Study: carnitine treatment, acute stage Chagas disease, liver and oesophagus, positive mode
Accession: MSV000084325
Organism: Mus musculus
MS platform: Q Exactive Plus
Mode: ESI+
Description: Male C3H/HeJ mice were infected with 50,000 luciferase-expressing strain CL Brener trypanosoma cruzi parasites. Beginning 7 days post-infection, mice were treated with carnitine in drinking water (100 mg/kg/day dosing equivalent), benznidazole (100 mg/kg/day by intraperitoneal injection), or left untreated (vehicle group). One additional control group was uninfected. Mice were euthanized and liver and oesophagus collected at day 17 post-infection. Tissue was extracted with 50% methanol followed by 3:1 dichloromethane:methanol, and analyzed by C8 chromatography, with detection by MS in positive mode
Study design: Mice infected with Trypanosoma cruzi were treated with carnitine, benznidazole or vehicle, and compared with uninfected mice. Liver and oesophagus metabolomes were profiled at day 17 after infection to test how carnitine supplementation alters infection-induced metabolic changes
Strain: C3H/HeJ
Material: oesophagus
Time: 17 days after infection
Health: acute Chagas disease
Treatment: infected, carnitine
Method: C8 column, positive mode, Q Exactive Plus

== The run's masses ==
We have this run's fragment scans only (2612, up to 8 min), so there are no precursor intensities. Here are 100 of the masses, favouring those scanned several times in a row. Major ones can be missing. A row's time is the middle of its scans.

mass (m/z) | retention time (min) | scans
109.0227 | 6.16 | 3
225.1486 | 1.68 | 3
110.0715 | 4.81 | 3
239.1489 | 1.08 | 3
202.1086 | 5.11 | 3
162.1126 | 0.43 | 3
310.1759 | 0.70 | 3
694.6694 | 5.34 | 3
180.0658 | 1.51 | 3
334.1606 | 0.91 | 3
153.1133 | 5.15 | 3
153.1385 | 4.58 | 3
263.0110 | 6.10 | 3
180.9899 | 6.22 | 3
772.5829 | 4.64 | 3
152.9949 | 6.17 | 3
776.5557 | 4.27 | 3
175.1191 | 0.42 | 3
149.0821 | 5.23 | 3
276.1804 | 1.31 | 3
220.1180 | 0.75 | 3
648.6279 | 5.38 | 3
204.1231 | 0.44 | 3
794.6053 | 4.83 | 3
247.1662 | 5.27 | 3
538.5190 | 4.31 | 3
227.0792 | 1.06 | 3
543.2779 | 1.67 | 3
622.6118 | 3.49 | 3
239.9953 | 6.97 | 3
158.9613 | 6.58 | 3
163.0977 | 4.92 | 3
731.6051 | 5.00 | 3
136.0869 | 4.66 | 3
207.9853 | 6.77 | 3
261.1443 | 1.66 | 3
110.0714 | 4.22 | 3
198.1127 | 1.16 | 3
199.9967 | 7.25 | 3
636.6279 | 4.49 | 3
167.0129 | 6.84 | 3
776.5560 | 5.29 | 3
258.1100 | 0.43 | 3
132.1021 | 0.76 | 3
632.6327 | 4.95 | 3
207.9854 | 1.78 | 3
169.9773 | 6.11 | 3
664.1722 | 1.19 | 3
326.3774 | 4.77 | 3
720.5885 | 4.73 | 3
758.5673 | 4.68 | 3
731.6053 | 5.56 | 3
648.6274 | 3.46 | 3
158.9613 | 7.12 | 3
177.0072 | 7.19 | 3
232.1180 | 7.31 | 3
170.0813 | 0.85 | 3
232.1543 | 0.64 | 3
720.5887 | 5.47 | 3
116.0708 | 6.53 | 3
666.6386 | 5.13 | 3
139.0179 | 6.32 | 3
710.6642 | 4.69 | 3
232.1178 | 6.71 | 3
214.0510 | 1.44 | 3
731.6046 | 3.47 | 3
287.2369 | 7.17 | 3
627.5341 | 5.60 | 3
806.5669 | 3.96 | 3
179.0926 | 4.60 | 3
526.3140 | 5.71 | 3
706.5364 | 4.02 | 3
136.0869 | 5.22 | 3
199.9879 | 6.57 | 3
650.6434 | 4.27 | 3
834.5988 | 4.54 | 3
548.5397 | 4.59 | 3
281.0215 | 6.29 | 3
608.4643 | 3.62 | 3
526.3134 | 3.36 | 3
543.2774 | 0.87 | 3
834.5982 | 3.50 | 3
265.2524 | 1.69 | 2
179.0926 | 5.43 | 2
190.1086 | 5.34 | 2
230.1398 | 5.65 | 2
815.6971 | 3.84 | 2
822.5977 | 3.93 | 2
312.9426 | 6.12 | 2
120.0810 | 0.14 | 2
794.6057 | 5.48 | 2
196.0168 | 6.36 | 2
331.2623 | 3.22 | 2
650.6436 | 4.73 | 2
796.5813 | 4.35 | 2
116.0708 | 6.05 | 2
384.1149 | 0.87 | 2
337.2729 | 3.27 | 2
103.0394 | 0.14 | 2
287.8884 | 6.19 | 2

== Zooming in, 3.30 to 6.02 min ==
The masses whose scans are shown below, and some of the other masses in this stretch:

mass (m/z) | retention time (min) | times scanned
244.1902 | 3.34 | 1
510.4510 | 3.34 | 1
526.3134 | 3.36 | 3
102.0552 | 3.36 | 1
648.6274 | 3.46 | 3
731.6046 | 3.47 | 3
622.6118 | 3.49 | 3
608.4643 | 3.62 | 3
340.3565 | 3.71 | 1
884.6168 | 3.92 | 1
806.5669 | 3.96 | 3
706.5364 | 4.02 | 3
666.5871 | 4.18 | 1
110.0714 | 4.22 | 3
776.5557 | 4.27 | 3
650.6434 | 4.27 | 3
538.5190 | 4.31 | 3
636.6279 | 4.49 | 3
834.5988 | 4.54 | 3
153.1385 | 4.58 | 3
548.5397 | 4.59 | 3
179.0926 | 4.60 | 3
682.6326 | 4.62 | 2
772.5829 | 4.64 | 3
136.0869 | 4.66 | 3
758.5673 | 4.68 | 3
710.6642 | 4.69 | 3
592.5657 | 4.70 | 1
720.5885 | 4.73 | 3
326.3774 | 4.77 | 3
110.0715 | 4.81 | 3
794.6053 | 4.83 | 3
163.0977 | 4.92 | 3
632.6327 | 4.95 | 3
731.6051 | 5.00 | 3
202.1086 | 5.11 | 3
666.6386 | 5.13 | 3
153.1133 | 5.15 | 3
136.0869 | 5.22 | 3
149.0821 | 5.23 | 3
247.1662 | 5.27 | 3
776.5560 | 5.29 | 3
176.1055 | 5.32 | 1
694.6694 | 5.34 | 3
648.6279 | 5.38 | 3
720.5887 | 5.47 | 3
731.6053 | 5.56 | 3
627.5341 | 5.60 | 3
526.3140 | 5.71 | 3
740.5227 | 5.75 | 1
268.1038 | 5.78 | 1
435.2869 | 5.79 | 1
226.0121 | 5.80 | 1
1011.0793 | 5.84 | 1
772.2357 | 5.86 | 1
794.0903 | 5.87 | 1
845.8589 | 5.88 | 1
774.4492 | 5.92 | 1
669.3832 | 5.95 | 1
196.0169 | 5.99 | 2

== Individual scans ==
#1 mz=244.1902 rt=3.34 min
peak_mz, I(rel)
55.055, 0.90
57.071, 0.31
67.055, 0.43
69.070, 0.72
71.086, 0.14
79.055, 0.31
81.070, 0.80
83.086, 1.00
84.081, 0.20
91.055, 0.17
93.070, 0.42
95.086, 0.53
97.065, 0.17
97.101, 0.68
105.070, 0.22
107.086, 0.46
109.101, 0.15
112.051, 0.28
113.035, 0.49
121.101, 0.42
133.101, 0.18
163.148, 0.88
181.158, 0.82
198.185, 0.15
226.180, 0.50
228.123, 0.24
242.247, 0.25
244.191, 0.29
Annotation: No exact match. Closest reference: Brassylic acid, O=C(O)CCCCCCCCCCCC(=O)O ([M+H]+ 245.1747), shifted by -0.9840 (+HN -O). Ion C13H26NO3+, neutral C13H25NO3. Probably O replaced by NH (such as acid to amide); the site is not known. The scaffold is a hypothesis.
Peaks:
  55.055 C4H7+
  57.071 C4H9+
  67.055 C5H7+
  69.070 C5H9+
  71.086 C5H11+
  79.055 C6H7+
  81.070 C6H9+
  83.086 C6H11+
  84.081 C5H10N+
  91.055 C7H7+
  93.070 C7H9+
  95.086 C7H11+
  97.065 C6H9O+
  97.101 C7H13+
  105.070 C8H9+
  107.086 C8H11+
  109.101 C8H13+
  121.101 C9H13+
  163.148 C12H19+
  181.158 C12H21O+
  198.185 C12H24NO+
  226.180 C13H24NO2+
  244.191 C13H26NO3+ precursor

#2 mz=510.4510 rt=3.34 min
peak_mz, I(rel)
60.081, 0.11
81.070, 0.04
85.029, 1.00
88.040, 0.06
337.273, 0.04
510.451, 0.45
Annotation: The ion is C31H60NO4+.
Peaks:
  60.081 C3H10N+
  81.070 C6H9+
  85.029 C4H5O2+
  88.040 C3H6NO2+
  337.273 C21H37O3+
  510.451 C31H60NO4+ precursor

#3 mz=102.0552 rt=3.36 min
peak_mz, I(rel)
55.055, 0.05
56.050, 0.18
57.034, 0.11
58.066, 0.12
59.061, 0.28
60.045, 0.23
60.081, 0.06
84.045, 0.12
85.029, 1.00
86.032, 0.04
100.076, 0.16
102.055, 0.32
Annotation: The ion is C4H8NO2+.
Peaks:
  56.050 C3H6N+
  57.034 C3H5O+
  58.066 C3H8N+
  60.045 C2H6NO+
  84.045 C4H6NO+
  85.029 C4H5O2+
  102.055 C4H8NO2+ precursor

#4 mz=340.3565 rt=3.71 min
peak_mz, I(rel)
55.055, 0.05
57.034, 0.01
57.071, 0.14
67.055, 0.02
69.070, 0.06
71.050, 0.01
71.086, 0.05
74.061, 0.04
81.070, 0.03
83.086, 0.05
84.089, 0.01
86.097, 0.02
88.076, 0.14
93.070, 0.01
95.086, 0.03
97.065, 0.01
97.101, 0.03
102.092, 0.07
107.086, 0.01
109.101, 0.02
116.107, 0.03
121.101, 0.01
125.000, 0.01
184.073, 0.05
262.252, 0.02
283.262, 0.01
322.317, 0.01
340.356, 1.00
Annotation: Candidate ion formulas, none certain: C22H46NO+ 0.78. Top candidate: [M+H]+ of C22H45NO. If C22H46NO+: assigned product ions: 121.101 C9H13+, 116.107 C6H14NO+, 109.101 C8H13+, 107.086 C8H11+, 102.092 C5H12NO+, 97.101 C7H13+, 97.065 C6H9O+, 95.086 C7H11+, 93.070 C7H9+, 88.076 C4H10NO+, 86.097 C5H12N+, 83.086 C6H11+, 81.070 C6H9+, 74.061 C3H8NO+, 71.086 C5H11+, 71.050 C4H7O+, 69.070 C5H9+, 67.055 C5H7+, 57.071 C4H9+, 57.034 C3H5O+, 55.055 C4H7+. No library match.

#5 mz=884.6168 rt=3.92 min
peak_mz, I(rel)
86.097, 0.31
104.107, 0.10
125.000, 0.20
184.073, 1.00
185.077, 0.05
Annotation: Tentative composition C50H88NNaO8P+. Another ion of the same compound would help confirm this.
Peaks:
  86.097 C5H12N+
  104.107 C5H14NO+

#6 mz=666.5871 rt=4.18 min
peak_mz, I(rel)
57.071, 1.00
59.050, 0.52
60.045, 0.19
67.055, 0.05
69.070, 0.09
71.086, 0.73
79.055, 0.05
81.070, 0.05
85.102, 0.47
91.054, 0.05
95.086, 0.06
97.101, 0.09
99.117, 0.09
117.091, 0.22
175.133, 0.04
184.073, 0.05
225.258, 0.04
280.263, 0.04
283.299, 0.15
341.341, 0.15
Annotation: Small ions: 99.117 C7H15+, 97.101 C7H13+, 95.086 C7H11+, 91.054 C7H7+, 85.102 C6H13+, 81.070 C6H9+, 71.086 C5H11+, 69.070 C5H9+, 67.055 C5H7+, 60.045 C2H6NO+, 59.050 C3H7O+, 57.071 C4H9+. No confident formula. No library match.

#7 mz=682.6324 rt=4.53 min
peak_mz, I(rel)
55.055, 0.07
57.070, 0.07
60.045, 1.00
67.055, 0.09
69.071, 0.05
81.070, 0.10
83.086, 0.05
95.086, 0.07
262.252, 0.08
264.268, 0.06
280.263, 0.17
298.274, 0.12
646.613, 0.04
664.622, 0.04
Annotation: Likely formula C42H83NO5 ([M+H]+, ion C42H84NO5+). Likely class: Sphingolipids.
Peaks:
  55.055 C4H7+
  57.070 C4H9+
  60.045 C2H6NO+
  67.055 C5H7+
  69.071 C5H9+
  81.070 C6H9+
  83.086 C6H11+
  95.086 C7H11+
  264.268 C18H34N+
  280.263 C18H34NO+
  298.274 C18H36NO2+
  646.613 C42H80NO3+
  664.622 C42H82NO4+

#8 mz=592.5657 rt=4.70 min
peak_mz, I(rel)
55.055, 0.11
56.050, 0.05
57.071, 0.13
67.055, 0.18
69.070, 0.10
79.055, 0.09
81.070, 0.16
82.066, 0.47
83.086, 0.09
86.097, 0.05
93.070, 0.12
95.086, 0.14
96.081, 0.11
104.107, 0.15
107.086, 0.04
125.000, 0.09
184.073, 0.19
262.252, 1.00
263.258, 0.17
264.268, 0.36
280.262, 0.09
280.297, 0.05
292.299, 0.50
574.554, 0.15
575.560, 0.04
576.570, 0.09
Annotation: A weak lead: Cer 38:2;O2, C38H73NO3, [M+H]+.
Peaks:
  55.055 C4H7+
  56.050 C3H6N+
  57.071 C4H9+
  67.055 C5H7+
  69.070 C5H9+
  79.055 C6H7+
  81.070 C6H9+
  82.066 C5H8N+
  83.086 C6H11+
  86.097 C5H12N+
  93.070 C7H9+
  95.086 C7H11+
  96.081 C6H10N+
  104.107 C5H14NO+
  107.086 C8H11+
  262.252 C18H32N+
  264.268 C18H34N+
  292.299 C20H38N+

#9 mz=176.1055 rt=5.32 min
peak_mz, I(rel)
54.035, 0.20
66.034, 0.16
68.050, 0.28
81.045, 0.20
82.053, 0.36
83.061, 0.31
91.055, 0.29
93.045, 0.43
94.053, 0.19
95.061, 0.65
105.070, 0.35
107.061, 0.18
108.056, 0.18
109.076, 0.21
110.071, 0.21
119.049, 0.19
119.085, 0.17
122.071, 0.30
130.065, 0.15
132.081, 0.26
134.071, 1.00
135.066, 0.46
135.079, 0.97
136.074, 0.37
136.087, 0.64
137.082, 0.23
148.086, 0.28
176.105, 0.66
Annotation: Neutral losses: C2H6O to 130.065. Small ions: 148.086 C8H10N3+, 136.087 C7H10N3+, 134.071 C7H8N3+, 132.081 C9H10N+, 130.065 C9H8N+, 122.071 C6H8N3+, 119.085 C9H11+, 109.076 C6H9N2+, 107.061 C6H7N2+, 105.070 C8H9+, 91.055 C7H7+, 68.050 C4H6N+, 66.034 C4H4N+, 54.035 C3H4N+. Often a marker: 91.055 (benzyl or tropylium); isomers are possible. No confident formula. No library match.

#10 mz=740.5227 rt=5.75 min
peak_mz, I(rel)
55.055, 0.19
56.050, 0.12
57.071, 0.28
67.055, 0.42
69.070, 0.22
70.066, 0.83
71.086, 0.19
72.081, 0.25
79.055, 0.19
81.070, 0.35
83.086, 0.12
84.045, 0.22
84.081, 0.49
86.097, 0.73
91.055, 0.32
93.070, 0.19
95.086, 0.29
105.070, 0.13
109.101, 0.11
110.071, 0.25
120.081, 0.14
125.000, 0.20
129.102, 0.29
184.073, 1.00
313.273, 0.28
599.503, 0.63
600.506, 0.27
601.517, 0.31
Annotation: The ion is C41H75NO8P+. Likely class: Glycerophospholipids. This scan alone may not settle the call.
Peaks:
  55.055 C4H7+
  56.050 C3H6N+
  57.071 C4H9+
  67.055 C5H7+
  69.070 C5H9+
  70.066 C4H8N+
  71.086 C5H11+
  72.081 C4H10N+
  79.055 C6H7+
  81.070 C6H9+
  83.086 C6H11+
  84.045 C4H6NO+
  84.081 C5H10N+
  86.097 C5H12N+
  91.055 C7H7+
  93.070 C7H9+
  95.086 C7H11+
  105.070 C8H9+
  109.101 C8H13+
  120.081 C8H10N+
  125.000 C2H6O4P+
  184.073 C5H15NO4P+
  313.273 C19H37O3+
  599.503 C39H67O4+
  601.517 C39H69O4+

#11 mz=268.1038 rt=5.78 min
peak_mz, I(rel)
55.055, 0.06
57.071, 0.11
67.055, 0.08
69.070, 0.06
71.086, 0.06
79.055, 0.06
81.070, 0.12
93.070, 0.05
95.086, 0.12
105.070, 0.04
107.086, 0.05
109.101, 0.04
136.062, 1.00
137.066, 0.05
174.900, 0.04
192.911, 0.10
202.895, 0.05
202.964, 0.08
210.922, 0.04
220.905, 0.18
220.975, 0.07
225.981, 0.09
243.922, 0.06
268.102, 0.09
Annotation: Tentatively Adenosine, Nc1ncnc2c1ncn2C1OC(CO)C(O)C1O or a related isomer (C10H13N5O4, [M+H]+). Likely class: Purine nucleosides.
Peaks:
  55.055 C4H7+
  57.071 C4H9+
  67.055 C5H7+
  69.070 C5H9+
  71.086 C5H11+
  79.055 C6H7+
  81.070 C6H9+
  93.070 C7H9+
  95.086 C7H11+
  136.062 C5H6N5+
  268.102 C10H14N5O4+ precursor
Candidates for C10H13N5O4 [M+H]+, with the chance of each:
  Adenosine, Nc1ncnc2c1ncn2C1OC(CO)C(O)C1O: 0.10
  2-(hydroxymethyl)-5-(2-imino-1H-purin-9-yl)oxolane-3,4-diol, N=c1nc2c(c[nH]1)ncn2C1OC(CO)C(O)C1O: 0.04
  something else: 0.86

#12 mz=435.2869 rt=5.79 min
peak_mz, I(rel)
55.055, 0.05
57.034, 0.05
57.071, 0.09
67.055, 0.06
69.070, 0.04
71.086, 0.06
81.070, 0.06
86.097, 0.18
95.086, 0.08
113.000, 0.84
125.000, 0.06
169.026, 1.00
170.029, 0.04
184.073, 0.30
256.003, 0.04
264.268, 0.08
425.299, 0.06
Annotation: Small ions: 95.086 C7H11+, 86.097 C5H12N+, 81.070 C6H9+, 71.086 C5H11+, 67.055 C5H7+, 57.071 C4H9+, 57.034 C3H5O+. No confident formula. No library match.

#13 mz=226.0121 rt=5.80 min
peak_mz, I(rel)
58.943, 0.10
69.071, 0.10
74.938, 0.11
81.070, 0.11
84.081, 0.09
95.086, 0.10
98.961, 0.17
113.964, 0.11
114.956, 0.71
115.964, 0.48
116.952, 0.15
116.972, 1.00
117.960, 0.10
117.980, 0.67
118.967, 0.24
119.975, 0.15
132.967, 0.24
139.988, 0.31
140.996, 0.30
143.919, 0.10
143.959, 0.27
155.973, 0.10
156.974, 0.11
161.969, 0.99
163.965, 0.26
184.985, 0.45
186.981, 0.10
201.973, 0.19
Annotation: Reads as inorganic or metal-containing ion.

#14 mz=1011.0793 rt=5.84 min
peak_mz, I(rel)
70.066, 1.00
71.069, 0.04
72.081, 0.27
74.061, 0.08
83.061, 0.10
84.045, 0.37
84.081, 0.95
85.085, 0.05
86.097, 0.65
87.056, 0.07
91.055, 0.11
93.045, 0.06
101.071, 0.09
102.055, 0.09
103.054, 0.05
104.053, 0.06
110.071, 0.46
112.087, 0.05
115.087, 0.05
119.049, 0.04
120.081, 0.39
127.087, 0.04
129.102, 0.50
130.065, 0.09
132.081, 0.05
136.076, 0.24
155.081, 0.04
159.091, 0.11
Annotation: Small ions: 159.091 C10H11N2+, 130.065 C9H8N+, 120.081 C8H10N+, 110.071 C5H8N3+, 103.054 C8H7+, 102.055 C4H8NO2+, 101.071 C4H9N2O+, 93.045 C5H5N2+, 91.055 C7H7+, 87.056 C3H7N2O+, 86.097 C5H12N+, 84.081 C5H10N+, 84.045 C4H6NO+, 83.061 C4H7N2+, 74.061 C3H8NO+, 72.081 C4H10N+, 70.066 C4H8N+. Often a marker: 120.081 (phenylalanine immonium), 110.071 (histidine immonium), 84.081 (lysine or pipecolate immonium); isomers are possible. No confident formula. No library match.

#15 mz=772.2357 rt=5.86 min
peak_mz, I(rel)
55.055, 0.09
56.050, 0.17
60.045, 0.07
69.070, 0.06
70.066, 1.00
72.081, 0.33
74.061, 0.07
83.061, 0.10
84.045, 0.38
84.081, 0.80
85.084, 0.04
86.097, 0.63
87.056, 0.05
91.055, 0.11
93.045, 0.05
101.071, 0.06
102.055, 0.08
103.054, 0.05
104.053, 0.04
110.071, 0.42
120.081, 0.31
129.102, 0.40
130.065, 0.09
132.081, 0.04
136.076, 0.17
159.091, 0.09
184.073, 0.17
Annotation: Small ions: 159.091 C10H11N2+, 130.065 C9H8N+, 120.081 C8H10N+, 110.071 C5H8N3+, 103.054 C8H7+, 102.055 C4H8NO2+, 101.071 C4H9N2O+, 93.045 C5H5N2+, 91.055 C7H7+, 86.097 C5H12N+, 84.081 C5H10N+, 84.045 C4H6NO+, 83.061 C4H7N2+, 74.061 C3H8NO+, 72.081 C4H10N+, 70.066 C4H8N+, 69.070 C5H9+, 60.045 C2H6NO+, 56.050 C3H6N+, 55.055 C4H7+. Often a marker: 120.081 (phenylalanine immonium), 110.071 (histidine immonium), 84.081 (lysine or pipecolate immonium); isomers are possible. No confident formula. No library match.

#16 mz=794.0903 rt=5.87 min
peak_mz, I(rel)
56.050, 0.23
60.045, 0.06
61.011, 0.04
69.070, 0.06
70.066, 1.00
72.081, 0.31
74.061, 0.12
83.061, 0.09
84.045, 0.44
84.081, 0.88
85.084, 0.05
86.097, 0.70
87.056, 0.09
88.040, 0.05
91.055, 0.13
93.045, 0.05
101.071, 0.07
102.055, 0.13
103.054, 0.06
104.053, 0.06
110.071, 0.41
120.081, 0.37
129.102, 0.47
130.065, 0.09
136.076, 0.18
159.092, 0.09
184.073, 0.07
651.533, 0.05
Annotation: Small ions: 159.092 C10H11N2+, 130.065 C9H8N+, 120.081 C8H10N+, 110.071 C5H8N3+, 103.054 C8H7+, 102.055 C4H8NO2+, 101.071 C4H9N2O+, 93.045 C5H5N2+, 91.055 C7H7+, 87.056 C3H7N2O+, 86.097 C5H12N+, 84.081 C5H10N+, 84.045 C4H6NO+, 83.061 C4H7N2+, 74.061 C3H8NO+, 72.081 C4H10N+, 70.066 C4H8N+, 69.070 C5H9+, 60.045 C2H6NO+, 56.050 C3H6N+. Often a marker: 120.081 (phenylalanine immonium), 110.071 (histidine immonium), 84.081 (lysine or pipecolate immonium); isomers are possible. No confident formula. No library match.

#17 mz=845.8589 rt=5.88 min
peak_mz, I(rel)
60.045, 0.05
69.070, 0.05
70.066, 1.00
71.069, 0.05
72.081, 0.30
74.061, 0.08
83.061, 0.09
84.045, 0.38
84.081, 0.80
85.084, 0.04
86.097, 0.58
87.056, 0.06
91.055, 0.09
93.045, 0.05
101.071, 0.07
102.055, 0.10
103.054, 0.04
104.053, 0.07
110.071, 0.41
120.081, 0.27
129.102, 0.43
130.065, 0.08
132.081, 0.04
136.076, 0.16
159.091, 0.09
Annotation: Small ions: 159.091 C10H11N2+, 130.065 C9H8N+, 120.081 C8H10N+, 110.071 C5H8N3+, 102.055 C4H8NO2+, 101.071 C4H9N2O+, 93.045 C5H5N2+, 91.055 C7H7+, 87.056 C3H7N2O+, 86.097 C5H12N+, 84.081 C5H10N+, 84.045 C4H6NO+, 83.061 C4H7N2+, 74.061 C3H8NO+, 72.081 C4H10N+, 70.066 C4H8N+, 60.045 C2H6NO+. Often a marker: 120.081 (phenylalanine immonium), 110.071 (histidine immonium), 86.097 (leucine or isoleucine immonium); isomers are possible. No confident formula. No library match.

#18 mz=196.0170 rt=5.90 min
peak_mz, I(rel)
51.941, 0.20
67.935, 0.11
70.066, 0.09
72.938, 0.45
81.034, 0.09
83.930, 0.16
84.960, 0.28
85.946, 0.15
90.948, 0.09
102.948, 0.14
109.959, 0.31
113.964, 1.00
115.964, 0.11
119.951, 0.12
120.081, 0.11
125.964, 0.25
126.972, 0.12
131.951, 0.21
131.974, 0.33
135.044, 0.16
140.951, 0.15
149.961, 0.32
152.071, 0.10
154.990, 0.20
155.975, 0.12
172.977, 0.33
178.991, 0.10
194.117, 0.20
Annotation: Reads as inorganic or metal-containing ion.

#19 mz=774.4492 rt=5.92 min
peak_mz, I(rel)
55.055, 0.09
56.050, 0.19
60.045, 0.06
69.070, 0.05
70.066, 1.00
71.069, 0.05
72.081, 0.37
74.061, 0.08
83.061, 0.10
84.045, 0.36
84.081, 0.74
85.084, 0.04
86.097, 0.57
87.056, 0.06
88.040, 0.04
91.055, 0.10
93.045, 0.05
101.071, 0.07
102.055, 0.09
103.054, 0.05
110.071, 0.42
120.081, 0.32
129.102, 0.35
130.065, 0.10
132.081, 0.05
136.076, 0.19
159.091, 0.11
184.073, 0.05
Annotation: Small ions: 159.091 C10H11N2+, 132.081 C9H10N+, 130.065 C9H8N+, 120.081 C8H10N+, 110.071 C5H8N3+, 103.054 C8H7+, 102.055 C4H8NO2+, 101.071 C4H9N2O+, 93.045 C5H5N2+, 91.055 C7H7+, 87.056 C3H7N2O+, 86.097 C5H12N+, 84.081 C5H10N+, 84.045 C4H6NO+, 83.061 C4H7N2+, 74.061 C3H8NO+, 72.081 C4H10N+, 70.066 C4H8N+, 69.070 C5H9+, 60.045 C2H6NO+, 56.050 C3H6N+, 55.055 C4H7+. Often a marker: 120.081 (phenylalanine immonium), 110.071 (histidine immonium), 84.081 (lysine or pipecolate immonium); isomers are possible. No confident formula. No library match.

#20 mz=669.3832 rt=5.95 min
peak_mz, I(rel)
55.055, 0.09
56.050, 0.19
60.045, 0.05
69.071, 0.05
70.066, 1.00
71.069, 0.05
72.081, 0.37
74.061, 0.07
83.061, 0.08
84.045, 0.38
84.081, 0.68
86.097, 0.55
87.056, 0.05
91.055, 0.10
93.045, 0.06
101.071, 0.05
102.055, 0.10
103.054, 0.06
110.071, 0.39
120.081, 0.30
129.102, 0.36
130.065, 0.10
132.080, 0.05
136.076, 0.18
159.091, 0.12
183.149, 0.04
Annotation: Small ions: 159.091 C10H11N2+, 130.065 C9H8N+, 120.081 C8H10N+, 110.071 C5H8N3+, 103.054 C8H7+, 102.055 C4H8NO2+, 101.071 C4H9N2O+, 93.045 C5H5N2+, 91.055 C7H7+, 87.056 C3H7N2O+, 86.097 C5H12N+, 84.081 C5H10N+, 84.045 C4H6NO+, 83.061 C4H7N2+, 74.061 C3H8NO+, 72.081 C4H10N+, 70.066 C4H8N+, 69.071 C5H9+, 60.045 C2H6NO+, 56.050 C3H6N+, 55.055 C4H7+. Often a marker: 120.081 (phenylalanine immonium), 110.071 (histidine immonium), 86.097 (leucine or isoleucine immonium); isomers are possible. No confident formula. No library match.

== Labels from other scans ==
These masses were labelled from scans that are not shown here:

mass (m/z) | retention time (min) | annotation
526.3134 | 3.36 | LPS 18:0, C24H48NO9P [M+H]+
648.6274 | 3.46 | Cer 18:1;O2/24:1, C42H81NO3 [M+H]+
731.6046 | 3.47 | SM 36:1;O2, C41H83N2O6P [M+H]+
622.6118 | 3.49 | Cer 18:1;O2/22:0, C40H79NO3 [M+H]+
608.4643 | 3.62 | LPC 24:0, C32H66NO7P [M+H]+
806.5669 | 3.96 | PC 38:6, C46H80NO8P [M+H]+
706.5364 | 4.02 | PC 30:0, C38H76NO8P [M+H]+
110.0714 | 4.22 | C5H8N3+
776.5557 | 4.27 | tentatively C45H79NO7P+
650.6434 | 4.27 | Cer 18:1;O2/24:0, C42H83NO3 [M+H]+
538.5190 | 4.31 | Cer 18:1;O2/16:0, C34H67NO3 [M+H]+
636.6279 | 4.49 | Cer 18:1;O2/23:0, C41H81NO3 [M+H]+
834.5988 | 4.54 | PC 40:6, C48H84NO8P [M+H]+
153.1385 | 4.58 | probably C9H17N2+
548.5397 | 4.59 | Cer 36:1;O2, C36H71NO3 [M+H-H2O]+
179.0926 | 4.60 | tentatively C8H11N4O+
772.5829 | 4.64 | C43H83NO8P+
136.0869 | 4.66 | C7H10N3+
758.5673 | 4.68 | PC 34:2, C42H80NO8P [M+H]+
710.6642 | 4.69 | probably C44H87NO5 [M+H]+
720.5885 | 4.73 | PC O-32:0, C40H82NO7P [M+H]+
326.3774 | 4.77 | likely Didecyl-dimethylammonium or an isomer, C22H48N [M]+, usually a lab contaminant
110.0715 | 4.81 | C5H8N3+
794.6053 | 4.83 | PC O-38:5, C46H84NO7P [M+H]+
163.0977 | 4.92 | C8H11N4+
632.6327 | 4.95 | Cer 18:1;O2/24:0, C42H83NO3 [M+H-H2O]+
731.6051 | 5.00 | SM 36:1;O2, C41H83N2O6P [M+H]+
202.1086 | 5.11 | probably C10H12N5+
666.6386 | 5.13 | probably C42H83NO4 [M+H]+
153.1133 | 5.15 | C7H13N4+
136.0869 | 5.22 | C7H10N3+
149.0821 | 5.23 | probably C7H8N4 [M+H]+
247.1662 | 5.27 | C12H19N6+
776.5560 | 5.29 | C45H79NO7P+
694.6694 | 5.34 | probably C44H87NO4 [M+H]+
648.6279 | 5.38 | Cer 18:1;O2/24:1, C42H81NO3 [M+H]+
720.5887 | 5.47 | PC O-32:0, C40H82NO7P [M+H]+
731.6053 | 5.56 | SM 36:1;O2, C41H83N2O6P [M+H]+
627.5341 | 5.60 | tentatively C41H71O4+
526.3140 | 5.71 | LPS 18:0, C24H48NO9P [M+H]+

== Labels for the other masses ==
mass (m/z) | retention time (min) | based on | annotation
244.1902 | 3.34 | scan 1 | probably C13H25NO3 [M+H]+
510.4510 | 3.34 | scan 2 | C31H60NO4+
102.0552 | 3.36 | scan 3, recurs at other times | C4H8NO2+ (perhaps background, or a peak's tail)
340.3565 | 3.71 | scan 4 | unassigned
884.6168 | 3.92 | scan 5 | tentatively C50H88NNaO8P+
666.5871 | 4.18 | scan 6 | unassigned
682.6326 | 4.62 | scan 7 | probably C42H83NO5 [M+H]+
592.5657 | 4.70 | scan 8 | tentatively Cer 38:2;O2, C38H73NO3 [M+H]+
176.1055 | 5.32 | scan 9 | unassigned
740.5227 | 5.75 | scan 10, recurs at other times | probably C41H75NO8P+ (perhaps background, or a peak's tail)
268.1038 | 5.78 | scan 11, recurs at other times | tentatively Adenosine or an isomer, C10H13N5O4 [M+H]+ (perhaps background, or a peak's tail)
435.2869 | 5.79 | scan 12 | unassigned
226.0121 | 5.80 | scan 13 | probably an inorganic or metal-containing ion
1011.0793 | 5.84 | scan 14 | unassigned
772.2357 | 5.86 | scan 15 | unassigned
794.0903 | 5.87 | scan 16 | unassigned
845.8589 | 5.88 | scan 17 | unassigned
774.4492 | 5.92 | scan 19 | unassigned
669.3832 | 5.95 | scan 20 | unassigned
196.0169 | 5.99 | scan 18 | probably an inorganic or metal-containing ion